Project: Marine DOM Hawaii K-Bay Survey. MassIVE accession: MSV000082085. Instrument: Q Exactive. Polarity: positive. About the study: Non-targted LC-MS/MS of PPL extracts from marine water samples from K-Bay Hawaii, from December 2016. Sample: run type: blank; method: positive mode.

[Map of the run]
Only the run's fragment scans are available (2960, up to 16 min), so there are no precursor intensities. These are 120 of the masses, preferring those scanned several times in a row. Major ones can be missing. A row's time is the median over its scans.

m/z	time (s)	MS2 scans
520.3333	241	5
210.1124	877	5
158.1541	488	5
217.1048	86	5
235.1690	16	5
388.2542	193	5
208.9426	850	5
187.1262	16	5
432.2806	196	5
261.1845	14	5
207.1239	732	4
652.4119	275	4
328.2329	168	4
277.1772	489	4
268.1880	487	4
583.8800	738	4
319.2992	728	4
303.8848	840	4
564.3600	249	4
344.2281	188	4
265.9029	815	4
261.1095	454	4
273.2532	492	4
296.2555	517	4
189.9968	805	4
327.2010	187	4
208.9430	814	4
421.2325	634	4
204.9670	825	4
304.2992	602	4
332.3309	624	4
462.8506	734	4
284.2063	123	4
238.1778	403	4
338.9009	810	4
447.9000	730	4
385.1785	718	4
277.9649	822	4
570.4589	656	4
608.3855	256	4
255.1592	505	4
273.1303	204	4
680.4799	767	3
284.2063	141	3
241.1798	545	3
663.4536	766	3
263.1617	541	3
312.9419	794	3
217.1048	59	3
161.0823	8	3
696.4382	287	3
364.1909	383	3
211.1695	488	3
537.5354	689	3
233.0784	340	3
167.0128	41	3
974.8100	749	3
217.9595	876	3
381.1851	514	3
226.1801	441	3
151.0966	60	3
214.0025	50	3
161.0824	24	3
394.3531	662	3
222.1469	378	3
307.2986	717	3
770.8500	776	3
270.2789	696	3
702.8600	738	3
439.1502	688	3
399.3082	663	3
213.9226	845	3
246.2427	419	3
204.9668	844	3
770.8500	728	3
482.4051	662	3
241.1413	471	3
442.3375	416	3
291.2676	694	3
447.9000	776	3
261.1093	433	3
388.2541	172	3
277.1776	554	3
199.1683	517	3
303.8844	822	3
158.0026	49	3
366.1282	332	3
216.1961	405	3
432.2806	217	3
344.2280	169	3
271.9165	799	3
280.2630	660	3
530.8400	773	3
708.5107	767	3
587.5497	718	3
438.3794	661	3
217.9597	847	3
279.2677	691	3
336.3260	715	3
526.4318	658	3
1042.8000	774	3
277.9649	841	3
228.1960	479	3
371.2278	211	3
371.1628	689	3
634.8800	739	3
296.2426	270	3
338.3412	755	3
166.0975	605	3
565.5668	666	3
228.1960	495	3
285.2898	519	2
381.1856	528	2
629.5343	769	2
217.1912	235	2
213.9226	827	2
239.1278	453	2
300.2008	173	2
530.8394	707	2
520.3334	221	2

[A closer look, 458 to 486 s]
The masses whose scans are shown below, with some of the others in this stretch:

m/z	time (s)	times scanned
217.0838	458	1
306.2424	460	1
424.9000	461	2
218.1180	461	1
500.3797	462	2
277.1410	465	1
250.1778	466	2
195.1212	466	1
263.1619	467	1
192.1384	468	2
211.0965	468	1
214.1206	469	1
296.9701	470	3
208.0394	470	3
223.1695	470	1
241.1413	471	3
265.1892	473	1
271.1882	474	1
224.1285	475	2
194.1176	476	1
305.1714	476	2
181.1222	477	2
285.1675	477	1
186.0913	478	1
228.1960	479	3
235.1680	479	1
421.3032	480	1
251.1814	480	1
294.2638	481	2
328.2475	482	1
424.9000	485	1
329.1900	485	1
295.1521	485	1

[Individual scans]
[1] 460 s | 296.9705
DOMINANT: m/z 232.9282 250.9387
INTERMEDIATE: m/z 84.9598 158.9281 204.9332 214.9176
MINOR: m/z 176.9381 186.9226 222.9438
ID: Likely inorganic or metal-containing ion.

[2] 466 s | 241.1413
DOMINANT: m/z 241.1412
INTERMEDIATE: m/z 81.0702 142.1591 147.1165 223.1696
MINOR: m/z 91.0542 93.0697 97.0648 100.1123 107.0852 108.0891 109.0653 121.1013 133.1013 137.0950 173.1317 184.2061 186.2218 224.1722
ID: Low-mass fragments fit 173.1317 C13H17+, 147.1165 C11H15+, 107.0852 C8H11+, 100.1123 C6H14N+, 93.0697 C7H9+. No formula scored well. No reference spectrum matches.

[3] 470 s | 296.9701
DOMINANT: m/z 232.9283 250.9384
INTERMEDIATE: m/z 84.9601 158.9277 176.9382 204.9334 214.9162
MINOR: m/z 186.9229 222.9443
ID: Likely inorganic or metal-containing ion.

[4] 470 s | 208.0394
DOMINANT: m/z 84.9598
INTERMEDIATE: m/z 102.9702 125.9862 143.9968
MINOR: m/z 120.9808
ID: Reads as calcium adduct ion (CaC7H10N3O2+).

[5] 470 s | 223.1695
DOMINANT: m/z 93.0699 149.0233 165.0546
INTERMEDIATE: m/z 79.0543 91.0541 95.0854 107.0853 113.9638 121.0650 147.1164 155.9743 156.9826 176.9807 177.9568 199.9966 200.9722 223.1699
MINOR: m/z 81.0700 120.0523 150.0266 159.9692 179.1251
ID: Ion formula probably C14H23O2+. The call may need more than this one scan. Much of the strong signal is not assigned to this ion.

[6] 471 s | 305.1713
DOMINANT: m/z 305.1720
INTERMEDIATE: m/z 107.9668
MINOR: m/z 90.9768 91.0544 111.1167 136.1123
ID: Low-mass fragments fit 136.1123 C9H14N+, 111.1167 C8H15+, 91.0544 C7H7+. No formula scored well. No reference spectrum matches.

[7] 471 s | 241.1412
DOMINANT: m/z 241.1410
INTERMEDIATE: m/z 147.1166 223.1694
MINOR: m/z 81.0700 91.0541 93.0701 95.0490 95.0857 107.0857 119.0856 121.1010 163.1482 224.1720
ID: No formula scored well. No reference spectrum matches.

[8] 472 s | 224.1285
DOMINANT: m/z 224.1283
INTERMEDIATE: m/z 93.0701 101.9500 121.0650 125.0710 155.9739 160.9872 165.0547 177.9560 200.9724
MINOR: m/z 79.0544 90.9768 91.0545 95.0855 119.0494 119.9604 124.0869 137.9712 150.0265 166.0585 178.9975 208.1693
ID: The ion is C12H18NO3+.

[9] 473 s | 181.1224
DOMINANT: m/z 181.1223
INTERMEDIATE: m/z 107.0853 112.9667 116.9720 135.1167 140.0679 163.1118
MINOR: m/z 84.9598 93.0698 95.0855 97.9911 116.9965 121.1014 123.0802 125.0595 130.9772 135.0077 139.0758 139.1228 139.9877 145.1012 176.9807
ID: Precursor loses H2O to 163.1118, CH2O2 to 135.1167, C4H8 to 125.0595, C2H4O2 to 121.1014. [M+H]+ of C11H16O2, probably Dihydroactinidiolide, CC1(C)CCCC2(C)OC(=O)C=C12.
Structure candidates for C11H16O2 [M+H]+, most likely first:
Dihydroactinidiolide, CC1(C)CCCC2(C)OC(=O)C=C12: 82%
something else: 18%

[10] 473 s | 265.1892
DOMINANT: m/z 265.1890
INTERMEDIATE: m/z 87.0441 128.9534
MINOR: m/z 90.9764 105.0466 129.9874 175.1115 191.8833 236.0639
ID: Ion formula probably C13H26N2NaO2+. This ion alone may not settle the call.

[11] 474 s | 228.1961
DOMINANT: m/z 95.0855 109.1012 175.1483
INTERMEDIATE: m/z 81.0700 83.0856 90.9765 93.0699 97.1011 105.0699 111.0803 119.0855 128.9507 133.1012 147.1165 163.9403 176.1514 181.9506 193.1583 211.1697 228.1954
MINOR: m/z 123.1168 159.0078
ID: The ion is C13H26NO2+. Likely class: Fatty Acyls.

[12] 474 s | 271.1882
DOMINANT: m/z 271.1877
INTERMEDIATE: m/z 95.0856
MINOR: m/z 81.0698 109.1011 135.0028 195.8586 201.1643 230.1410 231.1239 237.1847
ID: C13H28NaO4+; most likely C13H28O4 as [M+Na]+. No structure assigned. Likely class: Organooxygen compounds. This ion alone may not settle the call.

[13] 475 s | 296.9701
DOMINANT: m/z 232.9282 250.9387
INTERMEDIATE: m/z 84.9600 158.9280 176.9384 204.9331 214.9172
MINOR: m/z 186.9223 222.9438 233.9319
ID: Likely inorganic or metal-containing ion.

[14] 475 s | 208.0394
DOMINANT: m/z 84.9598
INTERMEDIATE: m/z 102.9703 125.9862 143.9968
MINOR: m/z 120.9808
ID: Reads as calcium adduct ion (CaC7H10N3O2+).

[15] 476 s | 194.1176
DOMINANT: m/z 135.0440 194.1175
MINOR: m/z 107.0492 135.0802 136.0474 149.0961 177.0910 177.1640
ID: The ion is C11H16NO2+.

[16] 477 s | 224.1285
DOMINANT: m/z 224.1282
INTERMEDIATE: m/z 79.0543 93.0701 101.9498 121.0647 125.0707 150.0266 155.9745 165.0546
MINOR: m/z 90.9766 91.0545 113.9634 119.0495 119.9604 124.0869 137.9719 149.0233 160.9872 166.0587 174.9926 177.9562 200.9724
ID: The ion is C12H18NO3+.

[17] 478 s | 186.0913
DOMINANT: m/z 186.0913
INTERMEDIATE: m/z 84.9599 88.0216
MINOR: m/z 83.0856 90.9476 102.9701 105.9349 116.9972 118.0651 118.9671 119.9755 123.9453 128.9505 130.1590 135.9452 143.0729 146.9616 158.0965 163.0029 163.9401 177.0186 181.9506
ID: Precursor loses CO to 158.0965. Ion formula probably C12H12NO+. This ion alone may not settle the call.

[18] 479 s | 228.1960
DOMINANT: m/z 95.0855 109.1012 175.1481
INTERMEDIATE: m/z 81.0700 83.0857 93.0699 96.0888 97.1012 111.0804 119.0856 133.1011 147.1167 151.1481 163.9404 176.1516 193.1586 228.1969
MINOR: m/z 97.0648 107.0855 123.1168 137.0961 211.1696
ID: The ion is C13H26NO2+. Likely class: Fatty Acyls.

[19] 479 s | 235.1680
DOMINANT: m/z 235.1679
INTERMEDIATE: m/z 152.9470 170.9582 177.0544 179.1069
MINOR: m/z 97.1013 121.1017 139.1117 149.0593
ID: The ion is C15H23O2+. A better scan would help confirm this.

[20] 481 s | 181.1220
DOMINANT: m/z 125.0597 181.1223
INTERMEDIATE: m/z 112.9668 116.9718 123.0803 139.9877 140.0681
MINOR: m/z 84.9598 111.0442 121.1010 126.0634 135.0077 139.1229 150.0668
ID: Precursor loses C4H8 to 125.0597, C2H4O2 to 121.1010. C11H17O2+; most likely C11H16O2 as [M+H]+. No structure assigned.

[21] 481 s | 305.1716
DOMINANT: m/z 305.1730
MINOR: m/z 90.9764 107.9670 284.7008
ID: Ion formula probably C16H26NaO4+. A better scan would help confirm this.

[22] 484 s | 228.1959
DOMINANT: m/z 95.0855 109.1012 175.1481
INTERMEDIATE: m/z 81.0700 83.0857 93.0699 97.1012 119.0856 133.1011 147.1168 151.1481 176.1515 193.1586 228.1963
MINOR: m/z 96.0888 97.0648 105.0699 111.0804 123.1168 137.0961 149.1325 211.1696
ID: The ion is C13H26NO2+. Likely class: Fatty Acyls.

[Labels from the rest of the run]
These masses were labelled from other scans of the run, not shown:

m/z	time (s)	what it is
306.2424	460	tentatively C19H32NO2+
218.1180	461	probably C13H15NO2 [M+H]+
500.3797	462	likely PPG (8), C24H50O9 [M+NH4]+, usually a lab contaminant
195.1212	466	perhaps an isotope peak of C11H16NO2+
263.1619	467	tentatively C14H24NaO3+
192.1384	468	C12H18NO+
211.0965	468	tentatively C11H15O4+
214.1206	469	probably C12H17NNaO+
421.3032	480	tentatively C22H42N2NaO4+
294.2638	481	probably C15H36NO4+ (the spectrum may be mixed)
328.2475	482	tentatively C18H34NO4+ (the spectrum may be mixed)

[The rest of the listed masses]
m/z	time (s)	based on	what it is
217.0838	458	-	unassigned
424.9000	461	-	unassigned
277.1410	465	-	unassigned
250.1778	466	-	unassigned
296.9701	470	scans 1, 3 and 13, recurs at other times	probably an inorganic or metal-containing ion (perhaps background, or a peak's tail)
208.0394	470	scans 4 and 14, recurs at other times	probably a calcium adduct ion (perhaps background, or a peak's tail)
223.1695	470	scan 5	tentatively C14H23O2+ (the spectrum may be mixed)
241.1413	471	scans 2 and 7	unassigned
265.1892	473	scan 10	tentatively C13H26N2NaO2+
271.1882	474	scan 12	probably C13H28O4 [M+Na]+
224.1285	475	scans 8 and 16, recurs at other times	C12H18NO3+ (perhaps background, or a peak's tail)
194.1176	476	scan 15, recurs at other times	C11H16NO2+ (perhaps background, or a peak's tail)
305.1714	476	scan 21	tentatively C16H26NaO4+
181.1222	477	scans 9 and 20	likely Dihydroactinidiolide, C11H16O2 [M+H]+
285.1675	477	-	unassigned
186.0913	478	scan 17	tentatively C12H12NO+
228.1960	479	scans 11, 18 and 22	C13H26NO2+
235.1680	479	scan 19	probably C15H23O2+
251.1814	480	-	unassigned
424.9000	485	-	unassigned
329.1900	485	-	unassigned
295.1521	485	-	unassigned